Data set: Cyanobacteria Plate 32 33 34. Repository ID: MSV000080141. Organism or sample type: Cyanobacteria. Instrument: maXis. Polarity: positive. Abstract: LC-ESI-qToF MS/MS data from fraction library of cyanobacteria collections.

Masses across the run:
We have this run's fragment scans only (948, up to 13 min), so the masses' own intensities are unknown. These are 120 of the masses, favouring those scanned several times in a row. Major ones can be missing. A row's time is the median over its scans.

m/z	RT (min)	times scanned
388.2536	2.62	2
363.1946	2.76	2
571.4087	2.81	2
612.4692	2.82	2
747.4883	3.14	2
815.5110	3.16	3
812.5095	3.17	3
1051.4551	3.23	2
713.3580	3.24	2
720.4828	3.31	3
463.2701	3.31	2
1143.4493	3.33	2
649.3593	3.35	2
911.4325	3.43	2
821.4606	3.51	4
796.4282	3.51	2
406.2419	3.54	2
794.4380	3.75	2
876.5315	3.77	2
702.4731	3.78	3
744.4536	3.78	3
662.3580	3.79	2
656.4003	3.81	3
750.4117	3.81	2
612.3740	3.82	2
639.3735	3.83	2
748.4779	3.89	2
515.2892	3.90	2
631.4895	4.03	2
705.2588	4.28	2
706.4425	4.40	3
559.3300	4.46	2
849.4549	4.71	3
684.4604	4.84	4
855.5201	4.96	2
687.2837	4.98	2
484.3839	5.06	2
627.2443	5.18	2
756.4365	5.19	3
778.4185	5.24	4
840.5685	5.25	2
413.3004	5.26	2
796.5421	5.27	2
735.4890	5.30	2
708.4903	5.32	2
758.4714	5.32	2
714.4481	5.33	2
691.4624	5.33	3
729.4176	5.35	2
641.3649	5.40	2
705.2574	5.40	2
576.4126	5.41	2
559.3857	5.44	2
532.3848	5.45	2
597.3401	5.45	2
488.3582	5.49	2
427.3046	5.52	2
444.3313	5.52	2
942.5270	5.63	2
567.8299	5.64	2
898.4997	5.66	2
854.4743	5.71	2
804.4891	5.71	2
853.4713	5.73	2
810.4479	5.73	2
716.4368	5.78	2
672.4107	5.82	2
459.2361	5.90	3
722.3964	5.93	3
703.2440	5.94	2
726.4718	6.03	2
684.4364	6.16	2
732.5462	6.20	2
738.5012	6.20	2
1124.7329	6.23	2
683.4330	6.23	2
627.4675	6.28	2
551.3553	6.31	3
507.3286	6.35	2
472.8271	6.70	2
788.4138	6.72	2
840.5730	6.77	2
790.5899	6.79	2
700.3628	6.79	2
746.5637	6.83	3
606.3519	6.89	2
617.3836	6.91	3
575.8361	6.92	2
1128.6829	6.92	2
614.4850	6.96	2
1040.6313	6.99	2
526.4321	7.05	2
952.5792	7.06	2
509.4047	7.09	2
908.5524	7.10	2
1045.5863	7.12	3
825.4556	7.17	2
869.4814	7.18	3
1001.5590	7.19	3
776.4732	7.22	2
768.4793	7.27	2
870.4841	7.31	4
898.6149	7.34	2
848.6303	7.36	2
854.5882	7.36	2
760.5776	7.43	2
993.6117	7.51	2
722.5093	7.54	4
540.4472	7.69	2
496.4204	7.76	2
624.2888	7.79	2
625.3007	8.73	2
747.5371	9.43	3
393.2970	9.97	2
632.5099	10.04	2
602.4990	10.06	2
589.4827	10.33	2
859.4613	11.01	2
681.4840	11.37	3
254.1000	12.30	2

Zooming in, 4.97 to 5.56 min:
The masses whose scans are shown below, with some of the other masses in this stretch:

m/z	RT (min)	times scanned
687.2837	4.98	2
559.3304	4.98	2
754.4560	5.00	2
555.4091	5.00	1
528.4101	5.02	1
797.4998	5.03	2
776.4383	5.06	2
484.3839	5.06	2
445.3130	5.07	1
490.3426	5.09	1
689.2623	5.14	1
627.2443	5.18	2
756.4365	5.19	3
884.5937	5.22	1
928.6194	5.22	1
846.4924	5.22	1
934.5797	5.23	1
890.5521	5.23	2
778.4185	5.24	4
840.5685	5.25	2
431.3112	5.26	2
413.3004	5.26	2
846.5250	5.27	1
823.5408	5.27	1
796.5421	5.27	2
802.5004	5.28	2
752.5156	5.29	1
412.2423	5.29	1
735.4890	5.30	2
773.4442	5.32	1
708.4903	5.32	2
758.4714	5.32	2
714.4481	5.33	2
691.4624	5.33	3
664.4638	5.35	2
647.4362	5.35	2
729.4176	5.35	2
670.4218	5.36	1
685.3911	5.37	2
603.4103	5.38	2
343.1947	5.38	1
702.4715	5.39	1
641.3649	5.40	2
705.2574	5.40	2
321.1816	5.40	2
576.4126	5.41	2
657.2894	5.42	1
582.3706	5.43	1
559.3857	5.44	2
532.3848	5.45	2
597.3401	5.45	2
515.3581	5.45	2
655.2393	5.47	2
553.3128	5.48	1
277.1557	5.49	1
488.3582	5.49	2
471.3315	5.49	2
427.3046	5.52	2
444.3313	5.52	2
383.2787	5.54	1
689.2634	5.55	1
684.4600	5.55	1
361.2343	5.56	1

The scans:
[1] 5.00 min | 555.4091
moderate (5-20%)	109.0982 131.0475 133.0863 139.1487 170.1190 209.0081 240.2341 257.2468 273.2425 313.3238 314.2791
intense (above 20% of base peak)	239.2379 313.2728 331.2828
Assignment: Low-mass fragments fit 139.1487 C10H19+, 133.0863 C6H13O3+.

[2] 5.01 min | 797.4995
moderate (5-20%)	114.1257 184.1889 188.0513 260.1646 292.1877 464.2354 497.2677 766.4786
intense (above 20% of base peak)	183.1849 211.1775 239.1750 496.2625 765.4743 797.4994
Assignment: Neutral losses: CH4O to 765.4743.

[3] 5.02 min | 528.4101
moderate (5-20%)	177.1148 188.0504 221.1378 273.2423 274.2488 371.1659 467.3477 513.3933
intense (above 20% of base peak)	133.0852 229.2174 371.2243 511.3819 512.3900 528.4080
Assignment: Ion C26H58NO9+, likely [M+NH4]+ of C26H54O9; structure open. Likely class: Organooxygen compounds.
Peaks: 133.0852 C6H13O3+; 177.1148 C11H15NO+•; 221.1378 C10H21O5+; 229.2174 C14H29O2+; 273.2423 C16H33O3+; 511.3819 C26H55O9+ (NH3 lost); 528.4080 C26H58NO9+ precursor
Possible structures for C26H54O9 [M+NH4]+ (probability): CCCCCCCCCCOCCOCCOCCOCCOCCOCCOCCOCCO 48%; CC(C)CCCCCCCOCCOCCOCCOCCOCCOCCOCCOCCO 5%; CCCCCC(CCC)COCCOCCOCCOCCOCCOCCOCCOCCO 4%; none of these 43%

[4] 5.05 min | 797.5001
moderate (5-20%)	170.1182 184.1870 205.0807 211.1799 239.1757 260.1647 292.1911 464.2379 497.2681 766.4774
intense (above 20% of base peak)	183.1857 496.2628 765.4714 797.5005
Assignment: Neutral losses: CH4O to 765.4714. Low-mass fragments fit 170.1182 C9H16NO2+.

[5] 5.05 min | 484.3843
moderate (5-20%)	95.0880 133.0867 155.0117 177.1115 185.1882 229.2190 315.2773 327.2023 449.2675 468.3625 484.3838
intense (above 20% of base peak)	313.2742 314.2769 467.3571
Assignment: Neutral losses: NH3 to 467.3571. Low-mass fragments fit 133.0867 C6H13O3+.

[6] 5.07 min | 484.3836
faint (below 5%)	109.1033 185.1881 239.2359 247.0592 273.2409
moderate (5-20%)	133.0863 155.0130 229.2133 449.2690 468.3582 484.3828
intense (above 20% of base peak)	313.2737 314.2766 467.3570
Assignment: Neutral losses: NH3 to 467.3570. Low-mass fragments fit 133.0863 C6H13O3+.

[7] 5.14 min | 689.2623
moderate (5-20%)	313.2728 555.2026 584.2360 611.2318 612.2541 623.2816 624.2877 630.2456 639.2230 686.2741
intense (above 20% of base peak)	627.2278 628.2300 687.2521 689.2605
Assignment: No confident match or formula.

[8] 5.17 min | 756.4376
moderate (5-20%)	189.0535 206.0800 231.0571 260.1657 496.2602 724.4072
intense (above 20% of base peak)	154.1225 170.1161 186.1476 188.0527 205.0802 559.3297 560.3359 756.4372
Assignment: Ion C40H62N5O7S+, likely [M+H]+ of C40H61N5O7S; structure open.
Peaks: 154.1225 C9H16NO+; 188.0527 C11H10NS+; 205.0802 C11H13N2S+; 206.0800 C11H12NO3+; 260.1657 C16H22NO2+; 724.4072 C39H58N5O6S+ (CH4O lost); 756.4372 C40H62N5O7S+ precursor

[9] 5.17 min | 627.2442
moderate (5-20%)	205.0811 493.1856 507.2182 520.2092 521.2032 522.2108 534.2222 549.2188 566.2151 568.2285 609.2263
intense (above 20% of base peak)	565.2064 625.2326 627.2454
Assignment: Best ion formula, uncertain: C34H35N4O8+. A better scan would help confirm this.
Peaks: 205.0811 C7H13N2O5+; 522.2108 C29H32NO8+ (C5H3N3 lost); 534.2222 C29H32N3O7+ (C5H3NO lost); 565.2064 C32H29N4O6+ (C2H6O2 lost); 568.2285 C32H32N4O6+•; 627.2454 C34H35N4O8+ precursor

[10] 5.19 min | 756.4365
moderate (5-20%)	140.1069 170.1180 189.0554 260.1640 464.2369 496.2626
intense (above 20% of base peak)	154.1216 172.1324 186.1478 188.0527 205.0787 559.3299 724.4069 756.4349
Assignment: Ion C40H62N5O7S+, likely [M+H]+ of C40H61N5O7S; structure open.
Peaks: 140.1069 C8H14NO+; 154.1216 C9H16NO+; 170.1180 C9H16NO2+; 172.1324 C9H18NO2+; 186.1478 C10H20NO2+; 188.0527 C11H10NS+; 205.0787 C11H13N2S+; 260.1640 C16H22NO2+; 496.2626 C28H38N3O3S+; 724.4069 C39H58N5O6S+ (CH4O lost); 756.4349 C40H62N5O7S+ precursor

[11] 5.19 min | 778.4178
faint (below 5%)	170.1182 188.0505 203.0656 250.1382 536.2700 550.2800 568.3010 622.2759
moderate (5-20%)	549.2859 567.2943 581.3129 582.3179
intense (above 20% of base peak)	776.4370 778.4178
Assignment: Comes out with scan 8, and together they fit one molecule, C40H61N5O7S, as [M+H]+ there and [M+Na]+ here. So this ion is probably C40H61N5NaO7S+.

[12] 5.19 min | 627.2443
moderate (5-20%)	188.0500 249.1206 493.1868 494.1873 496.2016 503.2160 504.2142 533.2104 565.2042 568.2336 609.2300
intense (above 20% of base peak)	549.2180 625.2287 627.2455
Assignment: Best ion formula, uncertain: C34H35N4O8+.
Peaks: 494.1873 C33H24N3O2+; 496.2016 C33H26N3O2+; 533.2104 C33H29N2O5+ (CH6N2O3 lost); 565.2042 C32H29N4O6+ (C2H6O2 lost); 609.2300 C34H33N4O7+ (H2O lost); 627.2455 C34H35N4O8+ precursor

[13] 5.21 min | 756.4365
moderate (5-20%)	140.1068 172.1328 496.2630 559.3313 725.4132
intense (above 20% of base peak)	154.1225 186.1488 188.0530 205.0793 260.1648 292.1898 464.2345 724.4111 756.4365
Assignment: Ion C40H62N5O7S+, likely [M+H]+ of C40H61N5O7S; structure open.
Peaks: 140.1068 C8H14NO+; 154.1225 C9H16NO+; 172.1328 C9H18NO2+; 186.1488 C10H20NO2+; 188.0530 C11H10NS+; 205.0793 C11H13N2S+; 260.1648 C16H22NO2+; 292.1898 C17H26NO3+; 496.2630 C28H38N3O3S+; 724.4111 C39H58N5O6S+ (CH4O lost); 725.4132 C39H59N5O6S+•; 756.4365 C40H62N5O7S+ precursor

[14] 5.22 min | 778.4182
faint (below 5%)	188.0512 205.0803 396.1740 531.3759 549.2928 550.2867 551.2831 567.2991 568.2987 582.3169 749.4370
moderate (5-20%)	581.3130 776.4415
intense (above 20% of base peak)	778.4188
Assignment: Elutes with scan 8, and together they fit one molecule, C40H61N5O7S, as [M+H]+ there and [M+Na]+ here. So this ion is probably C40H61N5NaO7S+.

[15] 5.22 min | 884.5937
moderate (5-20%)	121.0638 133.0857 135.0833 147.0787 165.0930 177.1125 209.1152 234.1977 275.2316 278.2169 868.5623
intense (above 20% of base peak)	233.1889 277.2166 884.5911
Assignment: Best ion formula, uncertain: C44H86NO16+.
Peaks: 121.0638 C8H9O+; 133.0857 C6H13O3+; 177.1125 C8H17O4+; 233.1889 C16H25O+; 234.1977 C16H26O+•; 277.2166 C18H29O2+; 868.5623 C43H82NO16+ (CH4 lost); 884.5911 C44H86NO16+ precursor

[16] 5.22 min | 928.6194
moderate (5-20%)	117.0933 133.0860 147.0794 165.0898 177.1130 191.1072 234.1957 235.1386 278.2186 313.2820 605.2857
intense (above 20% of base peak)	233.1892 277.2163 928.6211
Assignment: Ion C46H90NO17+, likely [M+NH4]+ of C46H86O17; structure open.
Peaks: 133.0860 C6H13O3+; 147.0794 C10H11O+; 177.1130 C8H17O4+; 191.1072 C12H15O2+; 233.1892 C16H25O+; 277.2163 C18H29O2+; 928.6211 C46H90NO17+ precursor
Possible structures for C46H86O17 [M+NH4]+ (probability): CC(C)(C)CC(C)(C)c1ccc(OCCOCCOCCOCCOCCOCCOCCOCCOCCOCCOCCOCCOCCOCCOCCOCCO)cc1 27%; CCCCCCCCc1ccc(OCCOCCOCCOCCOCCOCCOCCOCCOCCOCCOCCOCCOCCOCCOCCOCCO)cc1 13%; none of these 60%

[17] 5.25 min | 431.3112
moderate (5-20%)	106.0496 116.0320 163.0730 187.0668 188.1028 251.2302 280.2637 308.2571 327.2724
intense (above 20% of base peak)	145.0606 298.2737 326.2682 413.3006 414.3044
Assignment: Ion C22H43N2O6+, likely [M+H]+ of C22H42N2O6; structure open. Likely class: Carboxylic acids and derivatives.
Peaks: 106.0496 C3H8NO3+; 145.0606 C5H9N2O3+; 280.2637 C18H34NO+ (C4H9NO5 lost); 298.2737 C18H36NO2+ (C4H7NO4 lost); 308.2571 C19H34NO2+ (C3H9NO4 lost); 326.2682 C19H36NO3+ (C3H7NO3 lost); 413.3006 C22H41N2O5+ (H2O lost)
Possible structures for C22H42N2O6 [M+H]+ (probability): N-3-hydroxy-13-methyl-hexadecanoyl glycyl-serine, CC(C)CCCCCCCCCCCC(O)CC(=O)NCC(=O)NC(CO)C(=O)O 46%; CCCCCCCCCCCCCCC(O)CC(=O)NCC(=O)NC(CO)C(=O)O (in silico) 4%; none of these 50%

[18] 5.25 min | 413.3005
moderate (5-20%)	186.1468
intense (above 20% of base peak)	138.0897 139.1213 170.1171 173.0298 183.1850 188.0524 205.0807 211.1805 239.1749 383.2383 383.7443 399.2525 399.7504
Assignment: Composition C22H41N2O5+; not identified further. This ion alone may not settle the call. Much of the strong signal is not assigned to this ion.

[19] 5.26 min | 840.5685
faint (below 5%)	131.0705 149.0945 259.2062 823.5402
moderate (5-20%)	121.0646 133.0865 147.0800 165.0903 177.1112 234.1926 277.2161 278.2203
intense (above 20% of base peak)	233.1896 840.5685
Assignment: Ion C42H82NO15+, likely [M+NH4]+ of C42H78O15; structure open.
Peaks: 121.0646 C8H9O+; 131.0705 C6H11O3+; 133.0865 C6H13O3+; 147.0800 C10H11O+; 165.0903 C10H13O2+; 177.1112 C8H17O4+; 233.1896 C16H25O+; 259.2062 C18H27O+; 277.2161 C18H29O2+; 823.5402 C42H79O15+ (NH3 lost); 840.5685 C42H82NO15+ precursor
Possible structures for C42H78O15 [M+NH4]+ (probability): Triton X-100.14, CC(C)(C)CC(C)(C)c1ccc(OCCOCCOCCOCCOCCOCCOCCOCCOCCOCCOCCOCCOCCOCCO)cc1 45%; CCCCCCCCc1ccc(OCCOCCOCCOCCOCCOCCOCCOCCOCCOCCOCCOCCOCCOCCO)cc1 15%; none of these 40%

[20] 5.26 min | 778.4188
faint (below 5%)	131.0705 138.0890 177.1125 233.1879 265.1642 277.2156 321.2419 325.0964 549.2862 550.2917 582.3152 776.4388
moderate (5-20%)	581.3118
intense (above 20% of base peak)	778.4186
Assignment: Appears at about the same time as scan 8, and the two masses fit one molecule, C40H61N5O7S, as [M+H]+ there and [M+Na]+ here. So this ion is probably C40H61N5NaO7S+.
Peaks: 131.0705 C6H11O3+; 138.0890 C6H13NNaO+; 233.1879 C14H26NaO+; 778.4186 C40H61N5NaO7S+ precursor

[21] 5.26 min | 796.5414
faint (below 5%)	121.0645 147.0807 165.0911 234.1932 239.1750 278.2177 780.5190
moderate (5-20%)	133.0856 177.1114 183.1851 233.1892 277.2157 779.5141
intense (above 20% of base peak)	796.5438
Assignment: [M+NH4]+ of C40H74O14; best candidate, uncertain: Triton X-100.13, CC(C)(C)CC(C)(C)c1ccc(OCCOCCOCCOCCOCCOCCOCCOCCOCCOCCOCCOCCOCCO)cc1.
Peaks: 121.0645 C8H9O+; 133.0856 C6H13O3+; 147.0807 C10H11O+; 165.0911 C10H13O2+; 177.1114 C8H17O4+; 233.1892 C16H25O+; 277.2157 C18H29O2+; 779.5141 C40H75O14+ (NH3 lost); 796.5438 C40H78NO14+ precursor
Possible structures for C40H74O14 [M+NH4]+ (probability): Triton X-100.13, CC(C)(C)CC(C)(C)c1ccc(OCCOCCOCCOCCOCCOCCOCCOCCOCCOCCOCCOCCOCCO)cc1 53%; CCCCCCCCc1ccc(OCCOCCOCCOCCOCCOCCOCCOCCOCCOCCOCCOCCOCCO)cc1 11%; none of these 36%

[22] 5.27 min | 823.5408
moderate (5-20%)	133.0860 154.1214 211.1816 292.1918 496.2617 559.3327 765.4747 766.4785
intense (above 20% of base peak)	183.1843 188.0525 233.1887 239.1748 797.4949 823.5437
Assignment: Appears at about the same time as scan 19, and the two masses fit one molecule, C42H78O15, as [M+NH4]+ there and [M+H]+ here. The ion is then C42H79O15+.

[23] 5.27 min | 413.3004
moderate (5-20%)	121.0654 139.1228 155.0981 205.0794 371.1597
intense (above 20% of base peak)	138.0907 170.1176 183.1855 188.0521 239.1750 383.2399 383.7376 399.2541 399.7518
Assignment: Composition C22H41N2O5+; not identified further. This ion alone may not settle the call. Much of the strong signal is not assigned to this ion.

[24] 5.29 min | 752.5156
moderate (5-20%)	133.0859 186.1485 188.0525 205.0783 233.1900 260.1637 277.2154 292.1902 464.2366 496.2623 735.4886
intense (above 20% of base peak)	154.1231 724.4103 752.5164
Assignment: Best ion formula, uncertain: C38H74NO13+. A better scan would help confirm this.
Peaks: 133.0859 C6H13O3+; 154.1231 C9H16NO+; 186.1485 C10H20NO2+; 233.1900 C16H25O+; 260.1637 C16H22NO2+; 277.2154 C18H29O2+; 292.1902 C17H26NO3+; 464.2366 C17H38NO13+; 735.4886 C38H71O13+ (NH3 lost); 752.5164 C38H74NO13+ precursor

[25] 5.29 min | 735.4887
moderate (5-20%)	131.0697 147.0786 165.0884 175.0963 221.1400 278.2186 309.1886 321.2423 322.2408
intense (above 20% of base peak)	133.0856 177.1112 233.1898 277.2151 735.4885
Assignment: [M+H]+ of C38H70O13; a weak lead is CCCCCCCCc1ccc(OCCOCCOCCOCCOCCOCCOCCOCCOCCOCCOCCOCCO)cc1 or something close to it.
Peaks: 131.0697 C6H11O3+; 133.0856 C6H13O3+; 175.0963 C8H15O4+; 177.1112 C8H17O4+; 233.1898 C16H25O+; 277.2151 C18H29O2+; 309.1886 C14H29O7+; 321.2423 C20H33O3+; 735.4885 C38H71O13+ precursor

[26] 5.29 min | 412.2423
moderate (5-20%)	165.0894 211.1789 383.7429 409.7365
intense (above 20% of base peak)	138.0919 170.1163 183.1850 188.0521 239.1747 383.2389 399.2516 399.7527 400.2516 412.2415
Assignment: Low-mass fragments fit 138.0919 C8H12NO+.

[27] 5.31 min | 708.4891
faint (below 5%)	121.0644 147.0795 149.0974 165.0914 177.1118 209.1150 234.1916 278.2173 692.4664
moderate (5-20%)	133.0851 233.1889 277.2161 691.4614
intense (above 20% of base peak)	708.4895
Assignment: Ion C36H70NO12+, likely [M+NH4]+ of C36H66O12; structure open.
Peaks: 121.0644 C8H9O+; 133.0851 C6H13O3+; 147.0795 C10H11O+; 165.0914 C10H13O2+; 177.1118 C8H17O4+; 233.1889 C16H25O+; 277.2161 C18H29O2+; 691.4614 C36H67O12+ (NH3 lost); 708.4895 C36H70NO12+ precursor
Possible structures for C36H66O12 [M+NH4]+ (probability): Octoxynol-11, CC(C)(C)CC(C)(C)c1ccc(OCCOCCOCCOCCOCCOCCOCCOCCOCCOCCOCCO)cc1 51%; CCCCCCCCc1ccc(OCCOCCOCCOCCOCCOCCOCCOCCOCCOCCOCCO)cc1 11%; none of these 38%

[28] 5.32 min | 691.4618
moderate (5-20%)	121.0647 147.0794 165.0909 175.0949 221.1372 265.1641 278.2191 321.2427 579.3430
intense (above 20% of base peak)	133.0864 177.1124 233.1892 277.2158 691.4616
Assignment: Comes out with scan 27, and together they fit one molecule, C36H66O12, as [M+NH4]+ there and [M+H]+ here. [M+H]+ of C36H66O12; a weak lead is Octoxynol-11, CC(C)(C)CC(C)(C)c1ccc(OCCOCCOCCOCCOCCOCCOCCOCCOCCOCCOCCO)cc1 or something close to it.
Peaks: 121.0647 C8H9O+; 133.0864 C6H13O3+; 147.0794 C10H11O+; 165.0909 C10H13O2+; 177.1124 C8H17O4+; 221.1372 C10H21O5+; 233.1892 C16H25O+; 265.1641 C12H25O6+; 277.2158 C18H29O2+; 321.2427 C20H33O3+; 691.4616 C36H67O12+ precursor
Possible structures for C36H66O12 [M+H]+ (probability): Octoxynol-11, CC(C)(C)CC(C)(C)c1ccc(OCCOCCOCCOCCOCCOCCOCCOCCOCCOCCOCCO)cc1 34%; CCCCCCCCc1ccc(OCCOCCOCCOCCOCCOCCOCCOCCOCCOCCOCCO)cc1 11%; none of these 55%

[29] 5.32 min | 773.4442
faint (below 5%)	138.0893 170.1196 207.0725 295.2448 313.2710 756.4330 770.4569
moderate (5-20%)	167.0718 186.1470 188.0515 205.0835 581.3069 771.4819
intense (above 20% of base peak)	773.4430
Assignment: Appears at about the same time as scan 25, and the two masses fit one molecule, C38H70O13, as [M+H]+ there and [M+K]+ here. The ion is then C38H70KO13+.

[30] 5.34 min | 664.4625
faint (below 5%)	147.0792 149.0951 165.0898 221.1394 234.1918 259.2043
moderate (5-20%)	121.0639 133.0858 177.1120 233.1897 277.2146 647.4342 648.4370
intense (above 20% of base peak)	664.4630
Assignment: [M+NH4]+ of C34H62O11; best candidate, uncertain: Oxtoxynol-10, CC(C)(C)CC(C)(C)c1ccc(OCCOCCOCCOCCOCCOCCOCCOCCOCCOCCO)cc1. Likely class: Benzene and substituted derivatives.
Peaks: 121.0639 C8H9O+; 133.0858 C6H13O3+; 149.0951 C10H13O+; 165.0898 C10H13O2+; 177.1120 C8H17O4+; 221.1394 C10H21O5+; 233.1897 C16H25O+; 259.2043 C18H27O+; 277.2146 C18H29O2+; 647.4342 C34H63O11+ (NH3 lost); 664.4630 C34H66NO11+ precursor
Possible structures for C34H62O11 [M+NH4]+ (probability): Oxtoxynol-10, CC(C)(C)CC(C)(C)c1ccc(OCCOCCOCCOCCOCCOCCOCCOCCOCCOCCO)cc1 58%; CCCCCCCCc1ccc(OCCOCCOCCOCCOCCOCCOCCOCCOCCOCCO)cc1 10%; CCCCCC(C)(C)c1ccc(OCCOCCOCCOCCOCCOCCOCCOCCOCCOCCO)cc1 4%; none of these 28%

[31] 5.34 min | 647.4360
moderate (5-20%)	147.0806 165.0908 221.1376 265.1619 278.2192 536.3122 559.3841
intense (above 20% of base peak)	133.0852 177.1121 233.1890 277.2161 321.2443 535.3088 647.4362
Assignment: Elutes with scan 30, and the two masses fit one molecule, C34H62O11, as [M+NH4]+ there and [M+H]+ here. [M+H]+ of C34H62O11; a weak lead is Oxtoxynol-10, CC(C)(C)CC(C)(C)c1ccc(OCCOCCOCCOCCOCCOCCOCCOCCOCCOCCO)cc1 or something close to it.
Peaks: 133.0852 C6H13O3+; 147.0806 C10H11O+; 165.0908 C10H13O2+; 177.1121 C8H17O4+; 221.1376 C10H21O5+; 233.1890 C16H25O+; 277.2161 C18H29O2+; 321.2443 C20H33O3+; 535.3088 C26H47O11+ (C8H16 lost); 559.3841 C30H55O9+ (C4H8O2 lost); 647.4362 C34H63O11+ precursor
Possible structures for C34H62O11 [M+H]+ (probability): Oxtoxynol-10, CC(C)(C)CC(C)(C)c1ccc(OCCOCCOCCOCCOCCOCCOCCOCCOCCOCCO)cc1 36%; CCCCCC(C)(C)c1ccc(OCCOCCOCCOCCOCCOCCOCCOCCOCCOCCO)cc1 6%; CCCCCCCCc1ccc(OCCOCCOCCOCCOCCOCCOCCOCCOCCOCCO)cc1 3%; none of these 55%

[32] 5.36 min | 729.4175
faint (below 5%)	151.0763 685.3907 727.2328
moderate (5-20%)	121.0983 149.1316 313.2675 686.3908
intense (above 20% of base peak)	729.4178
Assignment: Comes out with scan 28, and together they fit one molecule, C36H66O12, as [M+H]+ there and [M+K]+ here. The ion is then C36H66KO12+.

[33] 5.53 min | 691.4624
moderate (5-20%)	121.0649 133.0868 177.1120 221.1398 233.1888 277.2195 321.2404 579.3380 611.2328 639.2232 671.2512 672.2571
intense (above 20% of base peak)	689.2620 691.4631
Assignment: This mass peaks at the same time as that of scan 27, and the two masses fit one molecule, C36H66O12, as [M+NH4]+ there and [M+H]+ here. That would make the ion C36H67O12+.

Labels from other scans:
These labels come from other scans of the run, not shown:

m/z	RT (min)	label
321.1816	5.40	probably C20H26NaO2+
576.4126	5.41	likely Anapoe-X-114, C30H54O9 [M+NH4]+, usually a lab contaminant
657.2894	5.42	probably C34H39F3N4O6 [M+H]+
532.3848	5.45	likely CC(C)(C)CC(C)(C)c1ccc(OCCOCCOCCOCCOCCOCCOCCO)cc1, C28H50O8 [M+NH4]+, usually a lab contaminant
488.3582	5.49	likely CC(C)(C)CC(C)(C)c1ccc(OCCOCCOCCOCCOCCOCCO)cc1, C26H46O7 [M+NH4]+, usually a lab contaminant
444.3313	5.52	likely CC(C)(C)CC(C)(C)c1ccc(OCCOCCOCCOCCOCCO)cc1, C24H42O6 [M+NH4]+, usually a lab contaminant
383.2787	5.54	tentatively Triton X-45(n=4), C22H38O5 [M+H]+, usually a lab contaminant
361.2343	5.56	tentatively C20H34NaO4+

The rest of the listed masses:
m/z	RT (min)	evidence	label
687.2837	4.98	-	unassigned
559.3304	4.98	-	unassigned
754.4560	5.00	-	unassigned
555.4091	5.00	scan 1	unassigned
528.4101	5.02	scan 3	probably C26H54O9 [M+NH4]+
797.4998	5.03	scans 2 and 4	unassigned
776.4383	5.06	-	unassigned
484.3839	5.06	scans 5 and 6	unassigned
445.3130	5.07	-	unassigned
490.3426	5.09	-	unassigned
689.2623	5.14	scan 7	unassigned
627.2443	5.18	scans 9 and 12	tentatively C34H35N4O8+
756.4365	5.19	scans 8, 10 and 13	probably C40H61N5O7S [M+H]+
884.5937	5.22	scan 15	tentatively C44H86NO16+
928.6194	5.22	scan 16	probably C46H86O17 [M+NH4]+
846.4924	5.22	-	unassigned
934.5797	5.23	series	likely a PEG-type polymer or detergent, in a series 44.026 Da apart in neutral mass
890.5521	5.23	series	likely a PEG-type polymer or detergent, in a series 44.026 Da apart in neutral mass
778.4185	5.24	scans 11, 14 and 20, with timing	probably [M+Na]+ of the molecule that gives 756.4365 (C40H61N5O7S)
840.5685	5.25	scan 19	probably C42H78O15 [M+NH4]+
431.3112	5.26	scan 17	probably C22H42N2O6 [M+H]+
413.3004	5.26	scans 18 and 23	probably C22H41N2O5+ (the spectrum may be mixed)
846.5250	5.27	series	likely a PEG-type polymer or detergent, in a series 44.026 Da apart in neutral mass
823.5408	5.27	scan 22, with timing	probably [M+H]+ of the molecule that gives 840.5685 (C42H78O15)
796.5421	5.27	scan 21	tentatively Triton X-100.13, C40H74O14 [M+NH4]+, usually a lab contaminant
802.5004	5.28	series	likely a PEG-type polymer or detergent, in a series 44.026 Da apart in neutral mass
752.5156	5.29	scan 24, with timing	probably [M+NH4]+ of the molecule that gives 735.4890 (C38H70O13), usually a lab contaminant
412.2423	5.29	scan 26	unassigned
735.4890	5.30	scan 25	tentatively CCCCCCCCc1ccc(OCCOCCOCCOCCOCCOCCOCCOCCOCCOCCOCCOCCO)cc1 or an isomer, C38H70O13 [M+H]+, usually a lab contaminant
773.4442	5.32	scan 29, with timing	probably [M+K]+ of the molecule that gives 735.4890 (C38H70O13), usually a lab contaminant
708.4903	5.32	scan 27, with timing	probably [M+NH4]+ of the molecule that gives 691.4624 (tentatively Octoxynol-11 or an isomer), usually a lab contaminant
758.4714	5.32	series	likely a PEG-type polymer or detergent, in a series 44.026 Da apart in neutral mass
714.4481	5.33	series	likely a PEG-type polymer or detergent, in a series 44.026 Da apart in neutral mass
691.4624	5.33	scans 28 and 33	tentatively Octoxynol-11 or an isomer, C36H66O12 [M+H]+, usually a lab contaminant
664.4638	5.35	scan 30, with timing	probably [M+NH4]+ of the molecule that gives 647.4362 (tentatively Oxtoxynol-10 or an isomer), usually a lab contaminant
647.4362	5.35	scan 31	tentatively Oxtoxynol-10 or an isomer, C34H62O11 [M+H]+, usually a lab contaminant
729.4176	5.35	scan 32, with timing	probably [M+K]+ of the molecule that gives 691.4624 (tentatively Octoxynol-11 or an isomer), usually a lab contaminant
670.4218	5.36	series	likely a PEG-type polymer or detergent, in a series 44.026 Da apart in neutral mass
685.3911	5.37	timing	probably [M+K]+ of the molecule that gives 647.4362 (tentatively Oxtoxynol-10 or an isomer), usually a lab contaminant
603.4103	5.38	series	likely a PEG-type polymer or detergent, in a series 44.026 Da apart in neutral mass
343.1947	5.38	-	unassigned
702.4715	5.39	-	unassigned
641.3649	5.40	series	likely a PEG-type polymer or detergent, in a series 44.026 Da apart in neutral mass
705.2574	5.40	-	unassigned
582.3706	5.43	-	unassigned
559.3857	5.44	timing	probably [M+H]+ of the molecule that gives 576.4126 (likely Anapoe-X-114), usually a lab contaminant
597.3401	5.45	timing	probably [M+K]+ of the molecule that gives 576.4126 (likely Anapoe-X-114), usually a lab contaminant
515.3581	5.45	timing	probably [M+H]+ of the molecule that gives 532.3848 (C28H50O8), usually a lab contaminant
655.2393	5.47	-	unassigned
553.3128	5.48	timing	probably [M+K]+ of the molecule that gives 532.3848 (C28H50O8), usually a lab contaminant
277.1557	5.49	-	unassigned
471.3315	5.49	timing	probably [M+H]+ of the molecule that gives 488.3582 (C26H46O7), usually a lab contaminant
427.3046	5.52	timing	probably [M+H]+ of the molecule that gives 444.3313 (likely CC(C)(C)CC(C)(C)c1ccc(OCCOCCOCCOCCOCCO)cc1), usually a lab contaminant
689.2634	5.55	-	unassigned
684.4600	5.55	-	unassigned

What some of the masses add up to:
- At 5.19 min, 2 masses probably come from one molecule, C40H61N5O7S: 756.4365 [M+H]+ and 778.4185 [M+Na]+.
- At 5.25 min, 2 masses probably come from one molecule, C42H78O15: 840.5685 [M+NH4]+ and 823.5408 [M+H]+.
- At 5.30 min, 3 masses probably come from one molecule, tentatively CCCCCCCCc1ccc(OCCOCCOCCOCCOCCOCCOCCOCCOCCOCCOCCOCCO)cc1 or an isomer (C38H70O13), usually a lab contaminant: 735.4890 [M+H]+, 752.5156 [M+NH4]+ and 773.4442 [M+K]+.
- At 5.33 min, 3 masses probably come from one molecule, tentatively Octoxynol-11 or an isomer (C36H66O12), usually a lab contaminant: 691.4624 [M+H]+, 708.4903 [M+NH4]+ and 729.4176 [M+K]+.
- At 5.35 min, 3 masses probably come from one molecule, tentatively Oxtoxynol-10 or an isomer (C34H62O11), usually a lab contaminant: 647.4362 [M+H]+, 664.4638 [M+NH4]+ and 685.3911 [M+K]+.
- At 5.41 min, 3 masses probably come from one molecule, likely Anapoe-X-114 (C30H54O9), usually a lab contaminant: 576.4126 [M+NH4]+, 559.3857 [M+H]+ and 597.3401 [M+K]+.
- At 5.45 min, 3 masses probably come from one molecule, likely CC(C)(C)CC(C)(C)c1ccc(OCCOCCOCCOCCOCCOCCOCCO)cc1 (C28H50O8), usually a lab contaminant: 532.3848 [M+NH4]+, 515.3581 [M+H]+ and 553.3128 [M+K]+.
- At 5.49 min, 2 masses probably come from one molecule, likely CC(C)(C)CC(C)(C)c1ccc(OCCOCCOCCOCCOCCOCCO)cc1 (C26H46O7), usually a lab contaminant: 488.3582 [M+NH4]+ and 471.3315 [M+H]+.
- At 5.52 min, 2 masses probably come from one molecule, likely CC(C)(C)CC(C)(C)c1ccc(OCCOCCOCCOCCOCCO)cc1 (C24H42O6), usually a lab contaminant: 444.3313 [M+NH4]+ and 427.3046 [M+H]+.